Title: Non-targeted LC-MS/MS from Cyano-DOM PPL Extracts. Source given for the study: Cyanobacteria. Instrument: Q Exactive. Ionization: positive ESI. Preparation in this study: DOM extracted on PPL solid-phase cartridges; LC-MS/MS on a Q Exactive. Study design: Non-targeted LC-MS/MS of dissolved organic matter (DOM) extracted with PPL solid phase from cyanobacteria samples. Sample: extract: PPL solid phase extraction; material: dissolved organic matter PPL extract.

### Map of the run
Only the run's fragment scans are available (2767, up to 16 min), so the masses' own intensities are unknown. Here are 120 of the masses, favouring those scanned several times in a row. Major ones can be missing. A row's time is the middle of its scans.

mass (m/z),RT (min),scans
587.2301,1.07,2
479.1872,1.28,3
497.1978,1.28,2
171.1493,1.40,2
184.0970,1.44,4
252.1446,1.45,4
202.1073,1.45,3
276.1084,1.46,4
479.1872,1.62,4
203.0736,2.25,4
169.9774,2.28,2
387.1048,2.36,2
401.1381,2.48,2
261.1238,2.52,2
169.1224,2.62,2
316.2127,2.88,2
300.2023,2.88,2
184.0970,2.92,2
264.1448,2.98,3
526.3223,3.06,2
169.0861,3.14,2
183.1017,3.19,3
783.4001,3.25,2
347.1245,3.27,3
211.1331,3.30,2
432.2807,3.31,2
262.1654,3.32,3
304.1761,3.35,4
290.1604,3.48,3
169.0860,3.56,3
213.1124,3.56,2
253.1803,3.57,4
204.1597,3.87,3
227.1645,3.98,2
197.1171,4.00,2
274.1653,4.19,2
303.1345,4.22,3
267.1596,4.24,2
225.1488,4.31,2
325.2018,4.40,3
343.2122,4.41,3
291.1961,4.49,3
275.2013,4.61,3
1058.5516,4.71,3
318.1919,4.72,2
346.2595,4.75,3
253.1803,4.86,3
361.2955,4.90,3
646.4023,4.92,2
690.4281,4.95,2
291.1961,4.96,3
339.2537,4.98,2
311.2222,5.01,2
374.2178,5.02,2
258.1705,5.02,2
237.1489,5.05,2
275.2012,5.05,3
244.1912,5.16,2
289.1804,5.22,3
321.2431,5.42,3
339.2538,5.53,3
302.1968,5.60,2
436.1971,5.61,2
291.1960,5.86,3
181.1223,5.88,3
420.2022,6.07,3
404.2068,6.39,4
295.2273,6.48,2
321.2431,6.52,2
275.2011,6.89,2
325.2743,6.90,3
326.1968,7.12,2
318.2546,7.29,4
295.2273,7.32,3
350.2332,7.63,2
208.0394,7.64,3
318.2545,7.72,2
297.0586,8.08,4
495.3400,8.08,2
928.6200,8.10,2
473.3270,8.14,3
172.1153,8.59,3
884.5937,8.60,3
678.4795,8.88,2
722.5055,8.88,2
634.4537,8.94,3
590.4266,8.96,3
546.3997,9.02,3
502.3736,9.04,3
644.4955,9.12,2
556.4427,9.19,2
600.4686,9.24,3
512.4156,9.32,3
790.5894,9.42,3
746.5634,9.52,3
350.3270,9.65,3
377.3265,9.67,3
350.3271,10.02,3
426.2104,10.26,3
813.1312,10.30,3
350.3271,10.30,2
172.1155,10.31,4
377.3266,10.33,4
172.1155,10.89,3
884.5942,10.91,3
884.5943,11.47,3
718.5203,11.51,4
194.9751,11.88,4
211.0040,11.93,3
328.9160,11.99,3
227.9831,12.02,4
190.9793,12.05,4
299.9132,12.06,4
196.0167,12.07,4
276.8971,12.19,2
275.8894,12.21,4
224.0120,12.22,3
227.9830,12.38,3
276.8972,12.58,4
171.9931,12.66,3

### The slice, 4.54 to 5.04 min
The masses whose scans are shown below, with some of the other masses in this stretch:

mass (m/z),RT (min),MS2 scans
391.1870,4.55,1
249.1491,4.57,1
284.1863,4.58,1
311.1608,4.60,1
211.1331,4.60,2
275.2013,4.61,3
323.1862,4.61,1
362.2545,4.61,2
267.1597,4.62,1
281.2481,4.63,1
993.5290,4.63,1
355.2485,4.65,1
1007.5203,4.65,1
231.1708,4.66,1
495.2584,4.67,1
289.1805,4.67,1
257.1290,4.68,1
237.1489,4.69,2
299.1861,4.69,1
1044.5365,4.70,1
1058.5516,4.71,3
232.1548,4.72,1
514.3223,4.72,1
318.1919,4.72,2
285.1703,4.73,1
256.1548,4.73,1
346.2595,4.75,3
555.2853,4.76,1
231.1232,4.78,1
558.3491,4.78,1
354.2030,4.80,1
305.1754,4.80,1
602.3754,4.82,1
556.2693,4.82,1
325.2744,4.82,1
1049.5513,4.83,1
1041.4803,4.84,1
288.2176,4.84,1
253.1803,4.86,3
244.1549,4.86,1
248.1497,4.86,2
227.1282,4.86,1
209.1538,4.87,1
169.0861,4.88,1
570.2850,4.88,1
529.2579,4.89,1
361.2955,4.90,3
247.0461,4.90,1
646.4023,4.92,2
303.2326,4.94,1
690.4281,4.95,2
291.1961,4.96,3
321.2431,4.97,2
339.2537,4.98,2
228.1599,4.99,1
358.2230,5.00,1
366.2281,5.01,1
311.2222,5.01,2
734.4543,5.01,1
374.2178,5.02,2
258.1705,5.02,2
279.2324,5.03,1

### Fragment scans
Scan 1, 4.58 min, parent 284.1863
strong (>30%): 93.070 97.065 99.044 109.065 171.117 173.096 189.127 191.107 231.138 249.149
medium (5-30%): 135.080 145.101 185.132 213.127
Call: Ion formula C15H26NO4+; adduct and structure open. Estimated probability 1.00.
Fragment ions:
  249.149: C15H21O3+ loss of H2O + NH3
  231.138: C15H19O2+ loss of 2 H2O + NH3
  213.127: C15H17O+
  191.107: C12H15O2+
  189.127: C13H17O+
  185.132: C14H17+
  173.096: C12H13O+
  171.117: C13H15+
  145.101: C11H13+
  135.080: C9H11O+
  109.065: C7H9O+
  99.044: C5H7O2+
  97.065: C6H9O+
  93.070: C7H9+

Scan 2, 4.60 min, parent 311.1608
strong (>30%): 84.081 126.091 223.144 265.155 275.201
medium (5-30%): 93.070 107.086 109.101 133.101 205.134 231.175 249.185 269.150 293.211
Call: Neutral losses: C2H2O to 269.150, CH2O2 to 265.155. Ranked ion formulas (unconfirmed): C15H23N2O5+ 0.79. If right, neutral C15H22N2O5, [M+H]+. Under C15H23N2O5+: peaks explained: 269.150 C13H21N2O4+, 265.155 C14H21N2O3+, 223.144 C12H19N2O2+, 205.134 C12H17N2O+, 133.101 C10H13+, 126.091 C7H12NO+, 109.101 C8H13+, 107.086 C8H11+, 93.070 C7H9+, 84.081 C5H10N+. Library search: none.

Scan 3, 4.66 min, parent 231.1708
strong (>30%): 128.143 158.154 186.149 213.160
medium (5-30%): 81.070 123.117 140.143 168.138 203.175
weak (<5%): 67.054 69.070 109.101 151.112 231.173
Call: Ion formula C11H23N2O3+; adduct and structure open. Estimated probability 1.00. Class: Carboxylic acids and derivatives.
Fragment ions:
  231.173: C11H23N2O3+ precursor
  213.160: C11H21N2O2+ loss of H2O
  203.175: C10H23N2O2+ loss of CO
  186.149: C10H20NO2+ loss of CH3NO
  168.138: C10H18NO+ loss of CH5NO2
  158.154: C9H20NO+ loss of C2H3NO2
  151.112: C10H15O+
  140.143: C9H18N+ loss of C2H5NO3
  128.143: C8H18N+
  123.117: C9H15+
  81.070: C6H9+
  69.070: C5H9+
  67.054: C5H7+

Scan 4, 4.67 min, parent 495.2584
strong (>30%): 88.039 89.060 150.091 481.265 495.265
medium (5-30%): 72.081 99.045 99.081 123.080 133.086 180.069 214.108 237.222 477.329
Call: Low-mass fragments fit 99.045 C5H7O2+, 89.060 C4H9O2+, 88.039 C3H6NO2+, 72.081 C4H10N+. Commonly read as 89.060 (polyethylene glycol unit), though other structures fit. Formula: undetermined. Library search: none.

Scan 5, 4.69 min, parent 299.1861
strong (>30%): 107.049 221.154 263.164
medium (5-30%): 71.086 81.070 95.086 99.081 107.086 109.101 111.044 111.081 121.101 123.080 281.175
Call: Ion formula C16H27O5+; adduct and structure open. Estimated probability 0.99.
Fragment ions:
  281.175: C16H25O4+ loss of H2O
  263.164: C16H23O3+ loss of 2 H2O
  221.154: C14H21O2+ loss of C2H6O3
  123.080: C8H11O+
  121.101: C9H13+
  111.081: C7H11O+
  111.044: C6H7O2+
  109.101: C8H13+
  107.086: C8H11+
  107.049: C7H7O+
  99.081: C6H11O+
  95.086: C7H11+
  81.070: C6H9+
  71.086: C5H11+

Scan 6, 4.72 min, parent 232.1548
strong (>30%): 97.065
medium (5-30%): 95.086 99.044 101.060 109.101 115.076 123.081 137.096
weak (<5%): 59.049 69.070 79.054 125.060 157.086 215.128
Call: Ion formula C11H22NO4+; adduct and structure open. Estimated probability 1.00.
Fragment ions:
  215.128: C11H19O4+ loss of NH3
  157.086: C8H13O3+ loss of C3H9NO
  137.096: C9H13O+
  125.060: C7H9O2+
  123.081: C8H11O+
  115.076: C6H11O2+
  109.101: C8H13+
  101.060: C5H9O2+
  99.044: C5H7O2+
  97.065: C6H9O+
  95.086: C7H11+
  79.054: C6H7+
  69.070: C5H9+

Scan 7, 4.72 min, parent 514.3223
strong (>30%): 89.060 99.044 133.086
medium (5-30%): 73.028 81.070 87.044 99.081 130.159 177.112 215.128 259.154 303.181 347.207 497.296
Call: C23H48NO11+; most likely C23H44O11 as [M+NH4]+. No structure assigned. Estimated probability 0.94.
Fragment ions:
  497.296: C23H45O11+ loss of NH3
  259.154: C13H23O5+
  215.128: C11H19O4+
  177.112: C8H17O4+
  133.086: C6H13O3+
  99.081: C6H11O+
  99.044: C5H7O2+
  89.060: C4H9O2+
  87.044: C4H7O2+
  81.070: C6H9+
  73.028: C3H5O2+

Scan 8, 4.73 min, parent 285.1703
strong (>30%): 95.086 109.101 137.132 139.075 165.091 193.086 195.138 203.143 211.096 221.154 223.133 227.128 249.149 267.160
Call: C15H25O5+; most likely C15H24O5 as [M+H]+. No structure assigned. Estimated probability 0.92.
Fragment ions:
  267.160: C15H23O4+ loss of H2O
  249.149: C15H21O3+ loss of 2 H2O
  227.128: C12H19O4+ loss of C3H6O
  223.133: C13H19O3+ loss of C2H6O2
  221.154: C14H21O2+ loss of CH2O2 + H2O
  211.096: C11H15O4+ loss of C4H10O
  203.143: C14H19O+
  195.138: C12H19O2+ loss of C3H6O3
  165.091: C10H13O2+
  139.075: C8H11O2+
  137.132: C10H17+
  109.101: C8H13+
  95.086: C7H11+

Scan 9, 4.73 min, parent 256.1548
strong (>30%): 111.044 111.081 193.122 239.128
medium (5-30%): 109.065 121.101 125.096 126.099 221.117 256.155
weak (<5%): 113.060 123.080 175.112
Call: Ion formula C13H22NO4+; adduct and structure open. Estimated probability 1.00.
Fragment ions:
  256.155: C13H22NO4+ precursor
  239.128: C13H19O4+ loss of NH3
  221.117: C13H17O3+ loss of H2O + NH3
  193.122: C12H17O2+ loss of CH5NO2
  125.096: C8H13O+
  121.101: C9H13+
  113.060: C6H9O2+
  111.081: C7H11O+
  111.044: C6H7O2+
  109.065: C7H9O+

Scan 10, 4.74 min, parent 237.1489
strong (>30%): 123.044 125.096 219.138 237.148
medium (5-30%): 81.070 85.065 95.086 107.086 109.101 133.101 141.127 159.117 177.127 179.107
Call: Ion formula C14H21O3+; adduct and structure open. Estimated probability 1.00.
Fragment ions:
  237.148: C14H21O3+ precursor
  219.138: C14H19O2+ loss of H2O
  179.107: C11H15O2+ loss of C3H6O
  177.127: C12H17O+ loss of C2H4O2
  159.117: C12H15+ loss of C2H6O3
  141.127: C9H17O+ loss of C5H4O2
  133.101: C10H13+
  125.096: C8H13O+
  123.044: C7H7O2+
  109.101: C8H13+
  107.086: C8H11+
  95.086: C7H11+
  85.065: C5H9O+
  81.070: C6H9+

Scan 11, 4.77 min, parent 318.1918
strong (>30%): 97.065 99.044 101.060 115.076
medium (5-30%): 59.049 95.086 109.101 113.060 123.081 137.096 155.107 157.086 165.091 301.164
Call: Ion formula C15H28NO6+; adduct and structure open. Estimated probability 0.98.
Fragment ions:
  301.164: C15H25O6+ loss of NH3
  165.091: C10H13O2+
  157.086: C8H13O3+
  155.107: C9H15O2+
  137.096: C9H13O+
  123.081: C8H11O+
  115.076: C6H11O2+
  113.060: C6H9O2+
  109.101: C8H13+
  101.060: C5H9O2+
  99.044: C5H7O2+
  97.065: C6H9O+
  95.086: C7H11+
  59.049: C3H7O+

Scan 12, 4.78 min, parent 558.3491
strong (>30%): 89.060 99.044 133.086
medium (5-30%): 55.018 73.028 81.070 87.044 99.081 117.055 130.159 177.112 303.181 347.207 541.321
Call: Ion formula C25H52NO12+; adduct and structure open. Estimated probability 1.00.
Fragment ions:
  541.321: C25H49O12+ loss of NH3
  303.181: C15H27O6+
  177.112: C8H17O4+
  133.086: C6H13O3+
  117.055: C5H9O3+
  99.081: C6H11O+
  99.044: C5H7O2+
  89.060: C4H9O2+
  87.044: C4H7O2+
  81.070: C6H9+
  73.028: C3H5O2+
  55.018: C3H3O+

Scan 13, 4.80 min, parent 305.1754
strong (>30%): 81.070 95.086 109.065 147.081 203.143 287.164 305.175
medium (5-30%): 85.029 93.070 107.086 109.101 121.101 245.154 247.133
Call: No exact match. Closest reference: Dihydroartemisinin, CC1CCC2C(C)C(O)OC3OC4(C)CCC1C32OO4 ([M+H-2H2O]+ 249.1485), shifted by +56.0262 (+C3H4O). Ion formula C18H25O4+. Treat the relationship as a lead only.
Fragment ions:
  305.175: C18H25O4+ precursor
  287.164: C18H23O3+ loss of H2O
  247.133: C15H19O3+ loss of C3H6O
  245.154: C16H21O2+ loss of C2H4O2
  203.143: C14H19O+
  147.081: C10H11O+
  121.101: C9H13+
  109.065: C7H9O+
  107.086: C8H11+
  95.086: C7H11+
  93.070: C7H9+
  81.070: C6H9+

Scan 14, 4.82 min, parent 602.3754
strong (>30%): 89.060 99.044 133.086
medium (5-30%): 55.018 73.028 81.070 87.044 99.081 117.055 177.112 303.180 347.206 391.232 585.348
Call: C27H56NO13+; most likely C27H52O13 as [M+NH4]+. No structure assigned. Estimated probability 0.99.
Fragment ions:
  585.348: C27H53O13+ loss of NH3
  303.180: C15H27O6+
  177.112: C8H17O4+
  133.086: C6H13O3+
  117.055: C5H9O3+
  99.081: C6H11O+
  99.044: C5H7O2+
  89.060: C4H9O2+
  87.044: C4H7O2+
  81.070: C6H9+
  73.028: C3H5O2+
  55.018: C3H3O+

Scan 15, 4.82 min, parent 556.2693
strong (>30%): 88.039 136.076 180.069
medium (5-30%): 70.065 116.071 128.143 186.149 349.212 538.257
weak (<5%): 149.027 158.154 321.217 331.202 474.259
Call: C26H42N3O8S+; most likely C26H41N3O8S as [M+H]+. No structure assigned. Estimated probability 0.99.
Ranked candidates for C26H41N3O8S [M+H]+:
  CCCCCCCC(NC=O)C(O)C(=O)NC(Cc1ccc(O)cc1)C(=O)N(C)C(CC[S+](C)[O-])C(=O)O (in silico): 14%
  none of these: 86%
Fragment ions:
  538.257: C26H40N3O7S+ loss of H2O
  349.212: C19H29N2O4+
  321.217: C18H29N2O3+
  186.149: C10H20NO2+
  180.069: C6H14NO3S+
  136.076: C8H10NO+
  128.143: C8H18N+
  116.071: C5H10NO2+
  88.039: C3H6NO2+
  70.065: C4H8N+

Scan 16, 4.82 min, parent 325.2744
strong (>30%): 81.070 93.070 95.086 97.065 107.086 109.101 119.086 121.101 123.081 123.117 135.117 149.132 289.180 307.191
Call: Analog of Chaulmoogric Acid (O=C(O)CCCCCCCCCCCCC1C=CCC1); mass difference +44.0262, +C2H4O. That gives C20H36O3 ([M+H]+). The scaffold is a hypothesis.
Fragment ions:
  149.132: C11H17+
  135.117: C10H15+
  123.117: C9H15+
  123.081: C8H11O+
  121.101: C9H13+
  119.086: C9H11+
  109.101: C8H13+
  107.086: C8H11+
  97.065: C6H9O+
  95.086: C7H11+
  93.070: C7H9+
  81.070: C6H9+

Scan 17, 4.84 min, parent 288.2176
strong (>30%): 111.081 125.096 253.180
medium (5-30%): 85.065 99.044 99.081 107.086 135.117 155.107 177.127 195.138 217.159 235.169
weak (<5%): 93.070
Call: C15H30NO4+; most likely C15H26O4 as [M+NH4]+. No structure assigned. Estimated probability 0.99.
Fragment ions:
  253.180: C15H25O3+ loss of H2O + NH3
  235.169: C15H23O2+ loss of 2 H2O + NH3
  217.159: C15H21O+
  195.138: C12H19O2+
  177.127: C12H17O+
  155.107: C9H15O2+
  135.117: C10H15+
  125.096: C8H13O+
  111.081: C7H11O+
  107.086: C8H11+
  99.081: C6H11O+
  99.044: C5H7O2+
  93.070: C7H9+
  85.065: C5H9O+

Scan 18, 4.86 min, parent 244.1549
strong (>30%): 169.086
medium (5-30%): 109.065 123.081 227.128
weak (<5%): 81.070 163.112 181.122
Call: Ion formula C12H22NO4+; adduct and structure open. Estimated probability 1.00.
Fragment ions:
  227.128: C12H19O4+ loss of NH3
  169.086: C9H13O3+ loss of C3H9NO
  123.081: C8H11O+
  109.065: C7H9O+

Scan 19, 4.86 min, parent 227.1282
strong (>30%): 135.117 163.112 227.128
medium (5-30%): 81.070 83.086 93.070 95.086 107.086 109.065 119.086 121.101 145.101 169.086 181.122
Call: Ion formula C12H19O4+; adduct and structure open. Estimated probability 1.00.
Fragment ions:
  227.128: C12H19O4+ precursor
  181.122: C11H17O2+ loss of CH2O2
  169.086: C9H13O3+ loss of C3H6O
  163.112: C11H15O+ loss of CH2O2 + H2O
  145.101: C11H13+
  135.117: C10H15+ loss of C2H4O4
  121.101: C9H13+
  119.086: C9H11+
  109.065: C7H9O+
  107.086: C8H11+
  95.086: C7H11+
  93.070: C7H9+
  83.086: C6H11+
  81.070: C6H9+

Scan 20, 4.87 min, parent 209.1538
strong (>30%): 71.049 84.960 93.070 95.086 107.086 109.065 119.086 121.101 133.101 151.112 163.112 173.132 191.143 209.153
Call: Ion formula C13H21O2+; adduct and structure open. Estimated probability 1.00.
Fragment ions:
  209.153: C13H21O2+ precursor
  191.143: C13H19O+ loss of H2O
  173.132: C13H17+ loss of 2 H2O
  163.112: C11H15O+ loss of C2H6O
  151.112: C10H15O+ loss of C3H6O
  133.101: C10H13+ loss of C3H8O2
  121.101: C9H13+ loss of C4H8O2
  119.086: C9H11+ loss of C4H10O2
  109.065: C7H9O+
  107.086: C8H11+
  95.086: C7H11+
  93.070: C7H9+
  71.049: C4H7O+

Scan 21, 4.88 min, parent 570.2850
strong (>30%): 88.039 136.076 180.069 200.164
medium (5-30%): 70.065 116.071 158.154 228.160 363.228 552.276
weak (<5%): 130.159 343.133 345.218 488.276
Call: C27H44N3O8S+; most likely C27H43N3O8S as [M+H]+. No structure assigned. Estimated probability 0.97.
Fragment ions:
  552.276: C27H42N3O7S+ loss of H2O
  363.228: C20H31N2O4+
  228.160: C12H22NO3+
  200.164: C11H22NO2+
  180.069: C6H14NO3S+
  158.154: C9H20NO+
  136.076: C8H10NO+
  130.159: C8H20N+
  116.071: C5H10NO2+
  88.039: C3H6NO2+
  70.065: C4H8N+

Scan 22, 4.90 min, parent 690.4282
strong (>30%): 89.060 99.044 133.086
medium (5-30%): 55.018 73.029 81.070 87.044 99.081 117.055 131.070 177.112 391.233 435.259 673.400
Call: C31H64NO15+; most likely C31H60O15 as [M+NH4]+. No structure assigned. Estimated probability 0.98. Class: Organooxygen compounds.
Ranked candidates for C31H60O15 [M+NH4]+:
  C#CCOCCOCCOCCOCCOCCOCCOCCOCCOCCOCCOCCOCCOCCOCCO: 19%
  C=CC(=O)OCCOCCOCCOCCOCCOCCOCCOCCOCCOCCOCCOCCOCCOCC: 6%
  none of these: 75%
Fragment ions:
  673.400: C31H61O15+ loss of NH3
  177.112: C8H17O4+
  133.086: C6H13O3+
  131.070: C6H11O3+
  117.055: C5H9O3+
  99.081: C6H11O+
  99.044: C5H7O2+
  89.060: C4H9O2+
  87.044: C4H7O2+
  81.070: C6H9+
  73.029: C3H5O2+
  55.018: C3H3O+

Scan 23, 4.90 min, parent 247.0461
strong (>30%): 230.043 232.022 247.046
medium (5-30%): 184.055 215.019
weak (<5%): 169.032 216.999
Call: C10H15O3S2+; most likely C10H14O3S2 as [M+H]+. No structure assigned. Estimated probability 0.96. Class: Benzene and substituted derivatives.
Ranked candidates for C10H14O3S2 [M+H]+:
  COc1cc([S+](C)[O-])c(OC)cc1SC (in silico): 22%
  none of these: 78%
Fragment ions:
  247.046: C10H15O3S2+ precursor
  232.022: C9H12O3S2+•
  230.043: C10H14O2S2+•
  216.999: C8H9O3S2+ loss of C2H6
  215.019: C9H11O2S2+ loss of CH4O
  184.055: C9H12O2S+•

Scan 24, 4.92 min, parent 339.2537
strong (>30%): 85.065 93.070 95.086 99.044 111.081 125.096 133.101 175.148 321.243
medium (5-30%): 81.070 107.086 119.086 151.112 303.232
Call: Ion formula C20H35O4+; adduct and structure open. Estimated probability 0.99.
Fragment ions:
  321.243: C20H33O3+ loss of H2O
  303.232: C20H31O2+ loss of 2 H2O
  175.148: C13H19+
  151.112: C10H15O+
  133.101: C10H13+
  125.096: C8H13O+
  119.086: C9H11+
  111.081: C7H11O+
  107.086: C8H11+
  99.044: C5H7O2+
  95.086: C7H11+
  93.070: C7H9+
  85.065: C5H9O+
  81.070: C6H9+

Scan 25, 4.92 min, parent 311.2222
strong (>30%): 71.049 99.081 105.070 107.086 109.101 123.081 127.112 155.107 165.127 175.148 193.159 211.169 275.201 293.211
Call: Ion formula C18H31O4+; adduct and structure open. Estimated probability 0.99.
Fragment ions:
  293.211: C18H29O3+ loss of H2O
  275.201: C18H27O2+ loss of 2 H2O
  211.169: C13H23O2+
  193.159: C13H21O+
  175.148: C13H19+
  165.127: C11H17O+
  155.107: C9H15O2+
  127.112: C8H15O+
  123.081: C8H11O+
  109.101: C8H13+
  107.086: C8H11+
  105.070: C8H9+
  99.081: C6H11O+
  71.049: C4H7O+

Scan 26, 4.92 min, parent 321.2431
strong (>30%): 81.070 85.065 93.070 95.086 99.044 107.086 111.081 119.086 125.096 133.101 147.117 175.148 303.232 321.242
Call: Ion formula C20H33O3+; adduct and structure open. Estimated probability 1.00.
Fragment ions:
  321.242: C20H33O3+ precursor
  303.232: C20H31O2+ loss of H2O
  175.148: C13H19+
  147.117: C11H15+
  133.101: C10H13+
  125.096: C8H13O+
  119.086: C9H11+
  111.081: C7H11O+
  107.086: C8H11+
  99.044: C5H7O2+
  95.086: C7H11+
  93.070: C7H9+
  85.065: C5H9O+
  81.070: C6H9+

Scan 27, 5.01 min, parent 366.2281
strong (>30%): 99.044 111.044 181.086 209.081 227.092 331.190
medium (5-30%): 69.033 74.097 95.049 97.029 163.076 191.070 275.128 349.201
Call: Precursor ion composition C20H32NO5+; no structure assigned.
Fragment ions:
  349.201: C20H29O5+ loss of NH3
  331.190: C20H27O4+ loss of H2O + NH3
  227.092: C11H15O5+
  209.081: C11H13O4+
  191.070: C11H11O3+
  181.086: C10H13O3+
  163.076: C10H11O2+
  111.044: C6H7O2+
  99.044: C5H7O2+
  97.029: C5H5O2+
  95.049: C6H7O+
  69.033: C4H5O+

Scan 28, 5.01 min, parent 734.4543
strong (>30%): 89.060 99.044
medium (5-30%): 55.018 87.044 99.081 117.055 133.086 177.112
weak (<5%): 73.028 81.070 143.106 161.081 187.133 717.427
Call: C33H68NO16+; most likely C33H64O16 as [M+NH4]+. No structure assigned. Estimated probability 0.96.
Fragment ions:
  717.427: C33H65O16+ loss of NH3
  177.112: C8H17O4+
  133.086: C6H13O3+
  117.055: C5H9O3+
  99.081: C6H11O+
  99.044: C5H7O2+
  89.060: C4H9O2+
  87.044: C4H7O2+
  73.028: C3H5O2+
  55.018: C3H3O+

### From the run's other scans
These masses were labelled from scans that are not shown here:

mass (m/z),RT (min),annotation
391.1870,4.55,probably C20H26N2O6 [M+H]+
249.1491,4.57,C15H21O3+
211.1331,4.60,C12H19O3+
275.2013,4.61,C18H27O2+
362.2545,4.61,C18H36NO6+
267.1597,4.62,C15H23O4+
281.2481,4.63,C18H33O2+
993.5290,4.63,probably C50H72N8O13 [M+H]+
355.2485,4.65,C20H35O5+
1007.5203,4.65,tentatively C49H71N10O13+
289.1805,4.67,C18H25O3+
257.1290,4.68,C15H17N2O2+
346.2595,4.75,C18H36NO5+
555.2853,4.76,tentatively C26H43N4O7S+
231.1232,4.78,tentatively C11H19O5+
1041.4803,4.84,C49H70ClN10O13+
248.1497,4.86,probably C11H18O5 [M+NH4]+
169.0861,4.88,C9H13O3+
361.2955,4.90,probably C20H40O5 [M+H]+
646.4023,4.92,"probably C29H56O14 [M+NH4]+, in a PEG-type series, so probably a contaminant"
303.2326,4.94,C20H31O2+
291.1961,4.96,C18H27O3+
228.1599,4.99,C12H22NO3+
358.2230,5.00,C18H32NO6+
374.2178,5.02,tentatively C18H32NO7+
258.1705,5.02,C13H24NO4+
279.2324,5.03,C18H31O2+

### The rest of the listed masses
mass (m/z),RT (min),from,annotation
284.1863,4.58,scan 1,C15H26NO4+
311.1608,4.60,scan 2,unknown
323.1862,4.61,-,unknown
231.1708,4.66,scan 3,C11H23N2O3+
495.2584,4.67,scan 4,unknown
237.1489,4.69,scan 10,C14H21O3+
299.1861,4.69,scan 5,C16H27O5+
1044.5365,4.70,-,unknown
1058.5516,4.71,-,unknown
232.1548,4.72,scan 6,C11H22NO4+
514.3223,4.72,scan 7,"probably C23H44O11 [M+NH4]+, in a PEG-type series, so probably a contaminant"
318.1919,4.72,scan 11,C15H28NO6+
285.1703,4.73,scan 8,probably C15H24O5 [M+H]+
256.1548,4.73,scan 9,C13H22NO4+
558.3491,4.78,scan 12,"C25H52NO12+, in a PEG-type series, so probably a contaminant"
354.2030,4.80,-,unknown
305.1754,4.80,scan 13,C18H25O4+
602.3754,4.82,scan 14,"probably C27H52O13 [M+NH4]+, in a PEG-type series, so probably a contaminant"
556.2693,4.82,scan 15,probably C26H41N3O8S [M+H]+
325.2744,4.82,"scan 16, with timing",probably [M+H-2H2O]+ of the molecule that gives 361.2955 (C20H40O5)
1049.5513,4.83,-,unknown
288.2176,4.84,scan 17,probably C15H26O4 [M+NH4]+
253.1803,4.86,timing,probably [M+H-H2O]+ of the molecule that gives 288.2176 (C15H26O4)
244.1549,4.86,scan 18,C12H22NO4+
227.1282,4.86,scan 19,C12H19O4+
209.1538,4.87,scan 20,C13H21O2+
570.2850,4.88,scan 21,probably C27H43N3O8S [M+H]+
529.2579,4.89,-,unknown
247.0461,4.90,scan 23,probably C10H14O3S2 [M+H]+
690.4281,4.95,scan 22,"probably C31H60O15 [M+NH4]+, in a PEG-type series, so probably a contaminant"
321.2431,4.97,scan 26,C20H33O3+
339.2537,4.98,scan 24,C20H35O4+
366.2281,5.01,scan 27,C20H32NO5+
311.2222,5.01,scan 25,C18H31O4+
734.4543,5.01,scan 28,"probably C33H64O16 [M+NH4]+, in a PEG-type series, so probably a contaminant"

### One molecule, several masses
- At 4.84 min, 2 masses probably come from one molecule, C15H26O4: 288.2176 [M+NH4]+ and 253.1803 [M+H-H2O]+.
- At 4.90 min, 2 masses probably come from one molecule, C20H40O5: 361.2955 [M+H]+ and 325.2744 [M+H-2H2O]+.